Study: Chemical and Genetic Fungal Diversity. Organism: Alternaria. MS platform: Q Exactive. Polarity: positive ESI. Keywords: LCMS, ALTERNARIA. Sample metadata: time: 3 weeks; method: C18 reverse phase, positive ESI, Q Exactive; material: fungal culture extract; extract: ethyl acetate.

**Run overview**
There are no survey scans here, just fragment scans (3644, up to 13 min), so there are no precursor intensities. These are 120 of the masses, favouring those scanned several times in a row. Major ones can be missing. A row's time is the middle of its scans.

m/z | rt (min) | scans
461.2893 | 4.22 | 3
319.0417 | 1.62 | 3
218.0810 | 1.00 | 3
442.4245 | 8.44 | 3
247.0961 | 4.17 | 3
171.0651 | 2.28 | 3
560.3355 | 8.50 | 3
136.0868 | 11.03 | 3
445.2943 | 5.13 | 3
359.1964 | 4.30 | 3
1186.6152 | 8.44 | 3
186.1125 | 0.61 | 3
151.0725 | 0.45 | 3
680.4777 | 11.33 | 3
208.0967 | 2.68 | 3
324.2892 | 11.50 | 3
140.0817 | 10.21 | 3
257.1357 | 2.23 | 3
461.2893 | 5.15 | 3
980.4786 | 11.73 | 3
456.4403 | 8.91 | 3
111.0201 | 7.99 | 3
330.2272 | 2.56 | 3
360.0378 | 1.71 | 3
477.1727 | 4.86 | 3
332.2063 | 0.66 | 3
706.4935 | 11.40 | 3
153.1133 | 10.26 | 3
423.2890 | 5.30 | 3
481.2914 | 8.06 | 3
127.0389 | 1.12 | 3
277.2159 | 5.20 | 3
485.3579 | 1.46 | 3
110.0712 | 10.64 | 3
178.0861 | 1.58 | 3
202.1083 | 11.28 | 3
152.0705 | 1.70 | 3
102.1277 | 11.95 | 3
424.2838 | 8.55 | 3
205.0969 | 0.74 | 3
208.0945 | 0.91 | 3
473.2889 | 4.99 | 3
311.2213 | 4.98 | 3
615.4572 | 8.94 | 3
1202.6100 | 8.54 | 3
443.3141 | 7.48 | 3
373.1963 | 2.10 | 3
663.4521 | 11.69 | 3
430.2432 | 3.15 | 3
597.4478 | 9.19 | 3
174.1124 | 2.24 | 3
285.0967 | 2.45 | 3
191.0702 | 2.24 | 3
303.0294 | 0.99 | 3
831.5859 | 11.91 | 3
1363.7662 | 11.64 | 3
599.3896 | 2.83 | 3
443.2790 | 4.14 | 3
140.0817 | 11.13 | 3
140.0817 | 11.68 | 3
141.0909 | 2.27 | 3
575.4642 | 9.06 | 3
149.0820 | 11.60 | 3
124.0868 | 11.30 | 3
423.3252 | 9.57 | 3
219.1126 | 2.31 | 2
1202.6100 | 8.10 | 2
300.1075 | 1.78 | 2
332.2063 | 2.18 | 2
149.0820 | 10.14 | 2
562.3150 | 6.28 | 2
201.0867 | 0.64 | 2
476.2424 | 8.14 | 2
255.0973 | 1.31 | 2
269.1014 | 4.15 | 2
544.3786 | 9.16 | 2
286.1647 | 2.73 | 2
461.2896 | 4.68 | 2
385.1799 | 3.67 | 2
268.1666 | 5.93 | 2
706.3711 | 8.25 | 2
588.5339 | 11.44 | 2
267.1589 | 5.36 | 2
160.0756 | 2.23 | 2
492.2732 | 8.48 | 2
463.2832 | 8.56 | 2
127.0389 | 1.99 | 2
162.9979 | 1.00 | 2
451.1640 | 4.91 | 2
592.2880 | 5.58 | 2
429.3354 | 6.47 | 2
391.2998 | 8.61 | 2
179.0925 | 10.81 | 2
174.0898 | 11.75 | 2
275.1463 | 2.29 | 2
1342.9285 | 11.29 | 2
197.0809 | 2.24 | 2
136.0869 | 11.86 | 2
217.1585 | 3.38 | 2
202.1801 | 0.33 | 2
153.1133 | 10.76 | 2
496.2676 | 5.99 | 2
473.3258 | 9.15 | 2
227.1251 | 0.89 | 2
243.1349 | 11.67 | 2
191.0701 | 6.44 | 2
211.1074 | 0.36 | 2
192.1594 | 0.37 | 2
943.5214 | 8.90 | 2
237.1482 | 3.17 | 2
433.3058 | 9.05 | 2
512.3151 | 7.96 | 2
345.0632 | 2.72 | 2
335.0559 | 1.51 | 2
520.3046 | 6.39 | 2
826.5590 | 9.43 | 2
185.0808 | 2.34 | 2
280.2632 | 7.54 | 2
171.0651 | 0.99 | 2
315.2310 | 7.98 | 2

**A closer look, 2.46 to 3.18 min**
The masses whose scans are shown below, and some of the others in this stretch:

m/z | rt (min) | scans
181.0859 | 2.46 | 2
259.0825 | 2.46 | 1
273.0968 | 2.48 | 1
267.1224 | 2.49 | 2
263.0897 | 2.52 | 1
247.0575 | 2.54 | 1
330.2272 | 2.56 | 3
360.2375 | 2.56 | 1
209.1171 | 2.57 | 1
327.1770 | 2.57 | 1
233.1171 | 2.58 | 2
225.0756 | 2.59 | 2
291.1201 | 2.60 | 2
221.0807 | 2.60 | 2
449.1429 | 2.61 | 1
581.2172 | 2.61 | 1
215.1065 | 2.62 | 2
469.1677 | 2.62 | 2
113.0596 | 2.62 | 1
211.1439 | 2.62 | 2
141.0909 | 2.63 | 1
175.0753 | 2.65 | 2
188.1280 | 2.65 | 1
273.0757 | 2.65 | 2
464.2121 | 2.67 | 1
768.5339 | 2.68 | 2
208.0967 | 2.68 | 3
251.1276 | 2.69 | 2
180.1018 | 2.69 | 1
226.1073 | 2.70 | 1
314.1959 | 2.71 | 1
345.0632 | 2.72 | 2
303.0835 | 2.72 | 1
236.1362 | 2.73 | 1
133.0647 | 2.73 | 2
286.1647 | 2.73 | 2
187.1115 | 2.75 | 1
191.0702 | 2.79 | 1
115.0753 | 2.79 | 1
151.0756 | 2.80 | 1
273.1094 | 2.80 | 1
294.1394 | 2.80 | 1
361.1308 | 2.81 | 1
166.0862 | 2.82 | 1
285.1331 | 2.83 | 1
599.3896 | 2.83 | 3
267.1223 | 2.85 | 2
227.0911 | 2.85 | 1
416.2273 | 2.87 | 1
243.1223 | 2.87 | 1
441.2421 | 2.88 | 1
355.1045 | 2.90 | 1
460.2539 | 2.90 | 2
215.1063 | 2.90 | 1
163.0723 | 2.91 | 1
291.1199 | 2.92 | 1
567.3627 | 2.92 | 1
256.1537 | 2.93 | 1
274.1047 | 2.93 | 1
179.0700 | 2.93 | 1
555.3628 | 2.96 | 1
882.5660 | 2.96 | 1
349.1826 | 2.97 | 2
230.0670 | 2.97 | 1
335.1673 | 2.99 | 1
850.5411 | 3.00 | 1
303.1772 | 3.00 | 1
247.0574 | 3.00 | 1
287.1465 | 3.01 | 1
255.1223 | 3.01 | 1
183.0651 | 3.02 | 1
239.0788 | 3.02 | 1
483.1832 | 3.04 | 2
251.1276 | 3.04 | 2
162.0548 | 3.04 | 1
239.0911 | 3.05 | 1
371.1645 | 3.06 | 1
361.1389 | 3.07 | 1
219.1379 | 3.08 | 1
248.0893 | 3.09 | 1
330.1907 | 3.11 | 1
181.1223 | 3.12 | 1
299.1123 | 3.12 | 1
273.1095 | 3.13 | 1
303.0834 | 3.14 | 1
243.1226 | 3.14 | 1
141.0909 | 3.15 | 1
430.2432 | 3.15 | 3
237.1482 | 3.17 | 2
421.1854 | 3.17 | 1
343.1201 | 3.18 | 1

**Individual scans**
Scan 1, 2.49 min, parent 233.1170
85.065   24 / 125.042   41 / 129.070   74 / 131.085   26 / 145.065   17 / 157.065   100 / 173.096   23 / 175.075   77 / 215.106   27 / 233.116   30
Composition C14H17O3+; not identified further. (p = 1.00).
Fragment ions:
233.116 C14H17O3+ (precursor)
215.106 C14H15O2+
175.075 C11H11O2+
173.096 C12H13O+
157.065 C11H9O+
145.065 C10H9O+
131.085 C10H11+
129.070 C10H9+
85.065 C5H9O+

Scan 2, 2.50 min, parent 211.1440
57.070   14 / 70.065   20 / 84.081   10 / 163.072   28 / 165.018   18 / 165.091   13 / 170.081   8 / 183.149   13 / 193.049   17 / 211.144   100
Ion formula probably C11H19N2O2+. (p = 0.86).
Structure candidates for C11H18N2O2 [M+H]+, most likely first:
Cyclo(proline-leucine), CC(C)CC1NC(=O)C2CCCN2C1=O (0.08)
CC(C)C1N=C(O)C2(C)CCCN2C1=O (0.05)
none of these (0.87)
Fragment ions:
211.144 C11H19N2O2+ (precursor)
183.149 C10H19N2O+
165.091 C10H13O2+
84.081 C5H10N+
70.065 C4H8N+
57.070 C4H9+

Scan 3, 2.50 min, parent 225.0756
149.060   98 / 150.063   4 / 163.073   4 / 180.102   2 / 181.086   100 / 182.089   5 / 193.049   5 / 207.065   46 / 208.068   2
Likely formula C11H12O5 ([M+H]+, ion C11H13O5+). (p = 0.99).
Fragment ions:
207.065 C11H11O4+
193.049 C10H9O4+
181.086 C10H13O3+
149.060 C9H9O2+

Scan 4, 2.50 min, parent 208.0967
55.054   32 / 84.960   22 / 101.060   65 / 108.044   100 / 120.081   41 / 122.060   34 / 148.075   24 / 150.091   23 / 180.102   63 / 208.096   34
Composition C11H14NO3+; not identified further. (p = 0.99).
Structure candidates, most likely first:
5-[2-formyl-5-(hydroxymethyl)pyrrol-1-yl]pentanoic acid, O=Cc1ccc(CO)n1CCCCC(=O)O as [M+H-H2O]+ (in silico) (0.06)
CC(C)C1C(=O)OCc2ccc(C=O)n21 as [M+H]+ (0.06)
CC(CC(=O)O)Cn1c(C=O)ccc1CO as [M+H-H2O]+ (in silico) (0.03)
none of these (0.85)
Fragment ions:
208.096 C11H14NO3+ (precursor)
180.102 C10H14NO2+
150.091 C9H12NO+
148.075 C9H10NO+
122.060 C7H8NO+
120.081 C8H10N+
108.044 C6H6NO+
101.060 C5H9O2+
55.054 C4H7+

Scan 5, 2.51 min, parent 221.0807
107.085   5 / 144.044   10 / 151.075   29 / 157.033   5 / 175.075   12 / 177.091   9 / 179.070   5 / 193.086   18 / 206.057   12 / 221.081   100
Composition C12H13O4+; not identified further. (p = 1.00).
Fragment ions:
221.081 C12H13O4+ (precursor)
206.057 C11H10O4+•
193.086 C11H13O3+
179.070 C10H11O3+
177.091 C11H13O2+
175.075 C11H11O2+
151.075 C9H11O2+
107.085 C8H11+

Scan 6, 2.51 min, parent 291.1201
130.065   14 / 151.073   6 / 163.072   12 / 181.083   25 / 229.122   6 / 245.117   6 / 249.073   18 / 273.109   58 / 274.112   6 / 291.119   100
Ion formula probably C14H20NaO5+. (p = 0.61).
Fragment ions:
291.119 C14H20NaO5+ (precursor)
273.109 C14H18NaO4+
249.073 C11H14NaO5+
181.083 C8H14NaO3+
163.072 C8H12NaO2+
151.073 C7H12NaO2+

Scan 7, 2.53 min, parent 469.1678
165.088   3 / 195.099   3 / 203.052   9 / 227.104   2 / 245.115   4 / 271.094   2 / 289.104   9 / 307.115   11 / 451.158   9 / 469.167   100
Likely formula C20H30O11 ([M+Na]+, ion C20H30NaO11+). (p = 0.99).
Fragment ions:
469.167 C20H30NaO11+ (precursor)
451.158 C20H28NaO10+
307.115 C14H20NaO6+
289.104 C14H18NaO5+
271.094 C14H16NaO4+
245.115 C13H18NaO3+
227.104 C13H16NaO2+
203.052 C6H12NaO6+
195.099 C9H16NaO3+
165.088 C8H14NaO2+

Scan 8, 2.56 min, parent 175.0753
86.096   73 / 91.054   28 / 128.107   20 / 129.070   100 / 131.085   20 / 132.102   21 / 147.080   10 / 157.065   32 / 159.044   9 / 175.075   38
Precursor loses H2O to 157.065, CO to 147.080, CO2 to 131.085, CH2O2 to 129.070. By mass alone: 131.085 C10H11+, 129.070 C10H9+, 128.107 C7H14NO+, 91.054 C7H7+, 86.096 C5H12N+.

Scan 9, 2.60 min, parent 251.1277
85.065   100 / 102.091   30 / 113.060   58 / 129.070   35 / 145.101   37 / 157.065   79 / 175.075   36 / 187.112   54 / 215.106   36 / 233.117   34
Composition C14H19O4+; not identified further. (p = 1.00).
Fragment ions:
233.117 C14H17O3+
215.106 C14H15O2+
187.112 C13H15O+
175.075 C11H11O2+
157.065 C11H9O+
145.101 C11H13+
129.070 C10H9+
113.060 C6H9O2+
85.065 C5H9O+

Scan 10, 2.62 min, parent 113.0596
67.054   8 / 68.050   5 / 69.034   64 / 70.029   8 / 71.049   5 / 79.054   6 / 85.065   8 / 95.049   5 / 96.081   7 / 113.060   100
Composition C6H9O2+; not identified further. (p = 1.00).
Structure candidates for C6H10O3 [M+H-H2O]+, most likely first:
(Hydroxyethyl)methacrylate, C=C(C)C(=O)OCCO (0.14)
none of these (0.86)
Fragment ions:
113.060 C6H9O2+ (precursor)
95.049 C6H7O+
85.065 C5H9O+
71.049 C4H7O+
69.034 C4H5O+
67.054 C5H7+

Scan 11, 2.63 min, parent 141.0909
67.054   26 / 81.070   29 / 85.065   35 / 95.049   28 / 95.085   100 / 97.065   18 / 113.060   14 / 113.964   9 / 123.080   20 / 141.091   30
Likely formula C8H12O2 ([M+H]+, ion C8H13O2+). (p = 0.75).
Fragment ions:
141.091 C8H13O2+ (precursor)
123.080 C8H11O+
113.060 C6H9O2+
97.065 C6H9O+
95.085 C7H11+
95.049 C6H7O+
85.065 C5H9O+
81.070 C6H9+
67.054 C5H7+

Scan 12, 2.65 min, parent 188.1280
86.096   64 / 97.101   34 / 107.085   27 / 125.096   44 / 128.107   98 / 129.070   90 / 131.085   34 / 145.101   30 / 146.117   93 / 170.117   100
Composition C9H18NO3+; not identified further. (p = 0.99).
Fragment ions:
170.117 C9H16NO2+
146.117 C7H16NO2+
128.107 C7H14NO+
125.096 C8H13O+
107.085 C8H11+
97.101 C7H13+
86.096 C5H12N+

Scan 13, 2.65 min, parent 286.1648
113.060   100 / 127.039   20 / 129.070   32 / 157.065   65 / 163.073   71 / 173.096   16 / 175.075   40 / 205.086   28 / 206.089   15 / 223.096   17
Likely formula C14H20O5 ([M+NH4]+, ion C14H24NO5+). (p = 0.93).
Fragment ions:
223.096 C12H15O4+
205.086 C12H13O3+
175.075 C11H11O2+
173.096 C12H13O+
157.065 C11H9O+
129.070 C10H9+
127.039 C6H7O3+
113.060 C6H9O2+

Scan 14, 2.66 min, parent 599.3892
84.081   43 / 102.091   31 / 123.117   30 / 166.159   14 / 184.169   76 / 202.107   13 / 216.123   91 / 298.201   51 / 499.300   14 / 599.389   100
Ion formula probably C31H55N2O9+. (p = 0.67).
Fragment ions:
599.389 C31H55N2O9+ (precursor)
499.300 C25H43N2O8+
298.201 C16H28NO4+
216.123 C10H18NO4+
202.107 C9H16NO4+
184.169 C11H22NO+
166.159 C11H20N+
123.117 C9H15+
102.091 C5H12NO+
84.081 C5H10N+

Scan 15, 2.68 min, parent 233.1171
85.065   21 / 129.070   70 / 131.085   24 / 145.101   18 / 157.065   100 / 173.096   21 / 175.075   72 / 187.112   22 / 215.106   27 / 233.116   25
Level 3: related to the [M+H-2H2O]+ ion of Dihydroartemisinin, CC1CCC2C(C)C(O)OC3OC4(C)CCC1C32OO4, with -CH4 (-16.0313 Da). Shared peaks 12, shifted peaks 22. That gives C14H17O3+. The formula is firmer than the structure.
Fragment ions:
233.116 C14H17O3+ (precursor)
215.106 C14H15O2+
187.112 C13H15O+
175.075 C11H11O2+
173.096 C12H13O+
157.065 C11H9O+
145.101 C11H13+
131.085 C10H11+
129.070 C10H9+

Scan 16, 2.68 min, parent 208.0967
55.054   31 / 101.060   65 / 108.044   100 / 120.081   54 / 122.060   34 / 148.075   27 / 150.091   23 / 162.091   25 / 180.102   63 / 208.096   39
Composition C11H14NO3+; not identified further. (p = 0.99).
Fragment ions:
208.096 C11H14NO3+ (precursor)
180.102 C10H14NO2+
162.091 C10H12NO+
150.091 C9H12NO+
148.075 C9H10NO+
122.060 C7H8NO+
120.081 C8H10N+
108.044 C6H6NO+
101.060 C5H9O2+
55.054 C4H7+

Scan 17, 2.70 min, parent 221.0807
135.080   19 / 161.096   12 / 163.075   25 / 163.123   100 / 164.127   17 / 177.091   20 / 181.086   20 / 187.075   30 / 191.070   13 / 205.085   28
Ion formula probably C12H13O4+.

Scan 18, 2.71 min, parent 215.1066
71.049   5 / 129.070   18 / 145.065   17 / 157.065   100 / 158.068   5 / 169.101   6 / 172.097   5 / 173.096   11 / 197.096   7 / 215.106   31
Composition C14H15O2+; not identified further. (p = 1.00).
Fragment ions:
215.106 C14H15O2+ (precursor)
197.096 C14H13O+
173.096 C12H13O+
169.101 C13H13+
157.065 C11H9O+
145.065 C10H9O+
129.070 C10H9+
71.049 C4H7O+

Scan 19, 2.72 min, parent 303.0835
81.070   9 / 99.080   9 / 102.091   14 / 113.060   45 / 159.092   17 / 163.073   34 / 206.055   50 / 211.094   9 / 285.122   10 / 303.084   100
Ion formula probably C14H16NaO6+. (p = 0.59).
Fragment ions:
303.084 C14H16NaO6+ (precursor)
206.055 C9H11NaO4+•
163.073 C8H12NaO2+
113.060 C6H9O2+
99.080 C6H11O+
81.070 C6H9+

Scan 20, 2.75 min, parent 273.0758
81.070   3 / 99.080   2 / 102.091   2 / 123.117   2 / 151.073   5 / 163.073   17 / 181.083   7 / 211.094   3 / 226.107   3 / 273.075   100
Ion formula probably C15H13O5+. A better scan would help confirm this.

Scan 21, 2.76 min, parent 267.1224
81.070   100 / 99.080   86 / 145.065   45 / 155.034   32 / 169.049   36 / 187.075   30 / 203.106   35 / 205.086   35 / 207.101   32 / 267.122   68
Composition C14H19O5+; not identified further. (p = 0.99).
Fragment ions:
267.122 C14H19O5+ (precursor)
207.101 C12H15O3+
205.086 C12H13O3+
203.106 C13H15O2+
187.075 C12H11O2+
169.049 C8H9O4+
155.034 C7H7O4+
145.065 C10H9O+
99.080 C6H11O+
81.070 C6H9+

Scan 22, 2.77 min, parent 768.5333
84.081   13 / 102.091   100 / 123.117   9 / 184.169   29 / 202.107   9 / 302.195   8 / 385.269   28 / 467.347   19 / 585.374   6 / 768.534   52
By mass alone: 123.117 C9H15+, 102.091 C5H12NO+, 84.081 C5H10N+.

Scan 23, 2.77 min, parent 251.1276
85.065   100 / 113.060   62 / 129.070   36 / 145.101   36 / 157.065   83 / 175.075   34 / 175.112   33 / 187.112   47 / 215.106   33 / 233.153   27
Composition C14H19O4+; not identified further. (p = 1.00).
Fragment ions:
215.106 C14H15O2+
187.112 C13H15O+
175.112 C12H15O+
175.075 C11H11O2+
157.065 C11H9O+
145.101 C11H13+
129.070 C10H9+
113.060 C6H9O2+
85.065 C5H9O+

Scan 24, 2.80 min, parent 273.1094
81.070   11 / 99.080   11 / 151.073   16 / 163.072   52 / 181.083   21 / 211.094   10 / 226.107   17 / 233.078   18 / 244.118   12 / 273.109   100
Ion formula probably C14H18NaO4+. (p = 0.81).
Fragment ions:
273.109 C14H18NaO4+ (precursor)
233.078 C11H14NaO4+
181.083 C8H14NaO3+
163.072 C8H12NaO2+
151.073 C7H12NaO2+
99.080 C6H11O+
81.070 C6H9+

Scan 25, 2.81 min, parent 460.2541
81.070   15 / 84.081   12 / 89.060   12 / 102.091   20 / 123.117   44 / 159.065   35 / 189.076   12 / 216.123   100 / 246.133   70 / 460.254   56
Likely formula C22H37NO9 ([M+H]+, ion C22H38NO9+). (p = 0.84).
Structure candidates for C22H37NO9 [M+H]+, most likely first:
COC(=O)CCC(=O)OC1CC(C)(C)N(CCOC(=O)CCC(=O)OCCO)C(C)(C)C1 (in silico) (0.20)
none of these (0.80)
Fragment ions:
460.254 C22H38NO9+ (precursor)
246.133 C11H20NO5+
216.123 C10H18NO4+
189.076 C8H13O5+
159.065 C7H11O4+
123.117 C9H15+
102.091 C5H12NO+
89.060 C4H9O2+
84.081 C5H10N+
81.070 C6H9+

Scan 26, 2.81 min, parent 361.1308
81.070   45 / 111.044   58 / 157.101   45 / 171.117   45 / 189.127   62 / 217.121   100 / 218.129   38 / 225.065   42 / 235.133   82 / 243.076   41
Ranked ion formulas (unconfirmed): C18H22N2O4P+ 0.67; C19H22ClN2O3+ 0.12. The first would be C18H21N2O4P as [M+H]+. Assuming C18H22N2O4P+: fragments: 189.127 C13H17O+, 171.117 C13H15+, 157.101 C12H13+, 81.070 C6H9+.

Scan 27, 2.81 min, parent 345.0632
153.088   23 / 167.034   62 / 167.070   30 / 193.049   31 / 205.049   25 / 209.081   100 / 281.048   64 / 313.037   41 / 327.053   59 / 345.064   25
Likely formula C14H16O8S ([M+H]+, ion C14H17O8S+). (p = 0.94).
Fragment ions:
345.064 C14H17O8S+ (precursor)
327.053 C14H15O7S+
313.037 C13H13O7S+
281.048 C13H13O5S+
209.081 C11H13O4+
205.049 C11H9O4+
193.049 C10H9O4+
167.070 C9H11O3+
167.034 C8H7O4+

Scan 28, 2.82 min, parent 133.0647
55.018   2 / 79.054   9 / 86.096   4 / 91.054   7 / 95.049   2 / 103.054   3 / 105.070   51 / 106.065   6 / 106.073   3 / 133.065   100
Composition C9H9O+; not identified further. (p = 1.00).
Fragment ions:
133.065 C9H9O+ (precursor)
105.070 C8H9+
103.054 C8H7+
91.054 C7H7+
79.054 C6H7+

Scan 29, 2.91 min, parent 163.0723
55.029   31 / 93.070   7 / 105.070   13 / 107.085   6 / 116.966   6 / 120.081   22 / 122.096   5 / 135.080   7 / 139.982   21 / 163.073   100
By mass alone: 107.085 C8H11+, 93.070 C7H9+, 55.029 C2H3N2+.

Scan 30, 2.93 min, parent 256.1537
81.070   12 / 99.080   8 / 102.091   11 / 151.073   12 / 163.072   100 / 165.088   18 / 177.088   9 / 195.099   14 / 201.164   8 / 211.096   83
Likely formula C13H18O4 ([M+NH4]+, ion C13H22NO4+). Some main peaks are unassigned, so the spectrum may be mixed.

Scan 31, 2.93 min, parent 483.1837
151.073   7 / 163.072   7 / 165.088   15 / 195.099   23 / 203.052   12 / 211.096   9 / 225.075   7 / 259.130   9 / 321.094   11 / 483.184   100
Unknown.

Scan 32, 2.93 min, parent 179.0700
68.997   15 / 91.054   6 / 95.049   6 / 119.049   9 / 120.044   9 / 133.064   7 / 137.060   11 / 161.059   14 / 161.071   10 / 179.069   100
Likely formula C10H10O3 ([M+H]+, ion C10H11O3+). (p = 0.87).
Fragment ions:
179.069 C10H11O3+ (precursor)
161.059 C10H9O2+
137.060 C8H9O2+
133.064 C9H9O+
119.049 C8H7O+
95.049 C6H7O+
91.054 C7H7+
68.997 C3HO2+

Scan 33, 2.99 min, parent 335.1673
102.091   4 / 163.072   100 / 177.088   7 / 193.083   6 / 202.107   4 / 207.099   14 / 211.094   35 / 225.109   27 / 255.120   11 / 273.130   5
Ranked ion formulas (unconfirmed): C13H28NaO8+ 0.14.

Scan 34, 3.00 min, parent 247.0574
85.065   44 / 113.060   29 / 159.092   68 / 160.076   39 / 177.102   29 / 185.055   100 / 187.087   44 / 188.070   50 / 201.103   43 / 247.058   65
Composition C11H12NaO5+; not identified further. This ion alone may not settle the call. Some main peaks are unassigned, so the spectrum may be mixed.

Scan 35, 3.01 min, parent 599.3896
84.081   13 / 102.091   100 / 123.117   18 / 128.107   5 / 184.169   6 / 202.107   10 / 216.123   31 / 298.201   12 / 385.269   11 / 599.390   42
Ranked ion formulas (unconfirmed): C31H55N2O9+ 0.65. Assuming C31H55N2O9+: assigned product ions: 385.269 C20H37N2O5+, 298.201 C16H28NO4+, 216.123 C10H18NO4+, 202.107 C9H16NO4+, 184.169 C11H22NO+, 128.107 C7H14NO+, 123.117 C9H15+, 102.091 C5H12NO+, 84.081 C5H10N+.

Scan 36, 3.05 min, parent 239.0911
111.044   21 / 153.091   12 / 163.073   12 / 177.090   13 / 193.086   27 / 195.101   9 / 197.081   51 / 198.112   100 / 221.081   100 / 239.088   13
Likely formula C12H14O5 ([M+H]+, ion C12H15O5+). (p = 0.95).
Structure candidates for C12H14O5 [M+H]+, most likely first:
Radicinol, CC=Cc1cc2c(c(=O)o1)C(O)C(O)C(C)O2 (0.20)
CC=Cc1cc2c(c(=O)o1)C(O)C(C(C)O)O2 (0.13)
none of these (0.67)
Fragment ions:
221.081 C12H13O4+
197.081 C10H13O4+
195.101 C11H15O3+
193.086 C11H13O3+
153.091 C9H13O2+
111.044 C6H7O2+

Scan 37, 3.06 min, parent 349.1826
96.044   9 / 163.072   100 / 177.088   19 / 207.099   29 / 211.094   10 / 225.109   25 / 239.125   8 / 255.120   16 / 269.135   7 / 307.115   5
[M+H]+ of C12H24N6O6; a weak lead is COCN(CO)c1nc(N(CO)CO)nc(N(COC)COC)n1 or something close to it. (p = 0.52). Class: Organonitrogen compounds.
Fragment ions:
269.135 C10H17N6O3+
255.120 C9H15N6O3+
239.125 C9H15N6O2+
211.094 C9H13N3O3+•
177.088 C7H9N6+
163.072 C6H7N6+
96.044 C5H6NO+

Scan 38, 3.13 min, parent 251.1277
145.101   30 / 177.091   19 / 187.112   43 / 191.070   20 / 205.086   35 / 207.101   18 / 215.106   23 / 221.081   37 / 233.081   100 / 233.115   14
Likely formula C14H18O4 ([M+H]+, ion C14H19O4+). (p = 0.93).
Fragment ions:
221.081 C12H13O4+
215.106 C14H15O2+
207.101 C12H15O3+
205.086 C12H13O3+
191.070 C11H11O3+
187.112 C13H15O+
177.091 C11H13O2+
145.101 C11H13+

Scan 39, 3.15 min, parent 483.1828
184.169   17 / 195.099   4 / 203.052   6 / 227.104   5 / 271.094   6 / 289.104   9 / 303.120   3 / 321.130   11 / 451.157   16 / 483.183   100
Precursor loses CH4O to 451.157, C6H10O5 to 321.130, C6H12O6 to 303.120.

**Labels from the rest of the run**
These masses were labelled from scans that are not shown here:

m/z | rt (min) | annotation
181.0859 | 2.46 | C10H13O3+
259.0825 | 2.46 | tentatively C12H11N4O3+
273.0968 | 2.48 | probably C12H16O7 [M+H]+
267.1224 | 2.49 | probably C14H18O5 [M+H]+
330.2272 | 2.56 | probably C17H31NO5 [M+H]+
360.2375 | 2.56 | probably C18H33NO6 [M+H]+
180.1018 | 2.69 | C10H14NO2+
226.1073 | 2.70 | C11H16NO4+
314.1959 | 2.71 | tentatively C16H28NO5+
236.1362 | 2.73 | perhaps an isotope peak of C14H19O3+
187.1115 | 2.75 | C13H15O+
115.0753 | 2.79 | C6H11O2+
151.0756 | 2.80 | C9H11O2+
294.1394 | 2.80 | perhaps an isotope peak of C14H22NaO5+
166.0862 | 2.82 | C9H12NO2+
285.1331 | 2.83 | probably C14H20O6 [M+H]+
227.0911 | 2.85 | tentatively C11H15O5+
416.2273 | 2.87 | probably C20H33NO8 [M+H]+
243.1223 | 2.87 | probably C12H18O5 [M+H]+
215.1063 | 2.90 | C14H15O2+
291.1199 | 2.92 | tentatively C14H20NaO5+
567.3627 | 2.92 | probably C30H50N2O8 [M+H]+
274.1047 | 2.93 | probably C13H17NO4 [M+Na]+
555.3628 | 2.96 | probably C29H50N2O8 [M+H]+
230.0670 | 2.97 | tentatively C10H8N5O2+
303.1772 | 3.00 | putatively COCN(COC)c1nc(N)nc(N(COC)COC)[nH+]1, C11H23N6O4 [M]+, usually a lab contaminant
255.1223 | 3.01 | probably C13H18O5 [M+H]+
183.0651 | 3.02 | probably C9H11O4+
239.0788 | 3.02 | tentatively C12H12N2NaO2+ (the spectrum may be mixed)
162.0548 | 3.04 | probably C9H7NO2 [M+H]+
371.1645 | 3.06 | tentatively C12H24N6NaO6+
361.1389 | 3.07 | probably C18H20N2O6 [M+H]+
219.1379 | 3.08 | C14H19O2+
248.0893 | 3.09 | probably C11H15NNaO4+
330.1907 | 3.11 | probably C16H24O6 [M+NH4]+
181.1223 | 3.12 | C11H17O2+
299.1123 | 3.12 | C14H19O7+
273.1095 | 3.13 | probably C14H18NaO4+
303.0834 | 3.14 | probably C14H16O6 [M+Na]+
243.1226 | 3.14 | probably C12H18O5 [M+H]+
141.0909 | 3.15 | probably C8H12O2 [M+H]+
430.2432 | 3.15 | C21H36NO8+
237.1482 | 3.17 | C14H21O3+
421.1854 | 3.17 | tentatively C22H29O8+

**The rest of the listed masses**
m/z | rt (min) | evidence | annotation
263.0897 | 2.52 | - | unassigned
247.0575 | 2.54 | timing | probably [M+Na]+ of the molecule that gives 225.0756 (C11H12O5)
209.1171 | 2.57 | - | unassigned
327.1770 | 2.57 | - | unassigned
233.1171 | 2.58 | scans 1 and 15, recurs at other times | C14H17O3+ (perhaps background, or a peak's tail)
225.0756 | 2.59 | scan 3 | probably C11H12O5 [M+H]+
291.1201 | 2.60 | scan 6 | tentatively C14H20NaO5+
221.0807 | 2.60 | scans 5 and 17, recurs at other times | C12H13O4+ (perhaps background, or a peak's tail)
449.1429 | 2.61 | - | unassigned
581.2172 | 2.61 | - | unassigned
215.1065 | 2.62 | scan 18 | C14H15O2+
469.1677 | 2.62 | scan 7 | probably C20H30O11 [M+Na]+
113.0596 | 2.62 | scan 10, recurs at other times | C6H9O2+ (perhaps background, or a peak's tail)
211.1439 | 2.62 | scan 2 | tentatively C11H19N2O2+
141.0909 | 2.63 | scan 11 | probably C8H12O2 [M+H]+
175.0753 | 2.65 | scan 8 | unassigned
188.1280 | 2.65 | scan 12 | C9H18NO3+
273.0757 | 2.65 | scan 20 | tentatively C15H13O5+
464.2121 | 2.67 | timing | probably [M+NH4]+ of the molecule that gives 469.1677 (C20H30O11)
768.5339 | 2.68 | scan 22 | unassigned
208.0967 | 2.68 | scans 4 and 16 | C11H14NO3+
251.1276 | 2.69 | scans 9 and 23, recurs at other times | C14H19O4+ (perhaps background, or a peak's tail)
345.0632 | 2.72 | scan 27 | probably C14H16O8S [M+H]+
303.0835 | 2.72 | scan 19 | tentatively C14H16NaO6+
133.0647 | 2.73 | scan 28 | C9H9O+
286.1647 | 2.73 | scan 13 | probably C14H20O5 [M+NH4]+
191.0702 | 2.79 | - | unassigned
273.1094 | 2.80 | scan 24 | tentatively C14H18NaO4+
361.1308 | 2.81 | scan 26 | unassigned
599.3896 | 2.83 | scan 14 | tentatively C31H55N2O9+
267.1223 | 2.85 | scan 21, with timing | probably [M+H-H2O]+ of the molecule that gives 285.1331 (C14H20O6)
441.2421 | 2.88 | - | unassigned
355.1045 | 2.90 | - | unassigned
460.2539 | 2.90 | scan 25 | probably C22H37NO9 [M+H]+
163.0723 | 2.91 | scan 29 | unassigned
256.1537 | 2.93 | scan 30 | probably C13H18O4 [M+NH4]+ (the spectrum may be mixed)
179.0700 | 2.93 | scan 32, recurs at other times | probably C10H10O3 [M+H]+ (perhaps background, or a peak's tail)
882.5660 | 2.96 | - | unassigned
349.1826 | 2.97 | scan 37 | tentatively COCN(CO)c1nc(N(CO)CO)nc(N(COC)COC)n1 or an isomer, C12H24N6O6 [M+H]+, usually a lab contaminant
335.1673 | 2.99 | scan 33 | unassigned
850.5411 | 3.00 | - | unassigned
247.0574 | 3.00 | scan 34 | probably C11H12NaO5+ (the spectrum may be mixed)
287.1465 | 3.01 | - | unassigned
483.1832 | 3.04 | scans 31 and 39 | unassigned
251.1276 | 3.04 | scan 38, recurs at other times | probably C14H18O4 [M+H]+ (perhaps background, or a peak's tail)
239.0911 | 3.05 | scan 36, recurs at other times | probably C12H14O5 [M+H]+ (perhaps background, or a peak's tail)
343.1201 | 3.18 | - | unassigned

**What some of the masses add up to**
- At 2.59 min, 2 masses probably come from one molecule, C11H12O5: 225.0756 [M+H]+ and 247.0575 [M+Na]+.
- At 2.62 min, 2 masses probably come from one molecule, C20H30O11: 469.1677 [M+Na]+ and 464.2121 [M+NH4]+.
- At 2.83 min, 2 masses probably come from one molecule, C14H20O6: 285.1331 [M+H]+ and 267.1223 [M+H-H2O]+.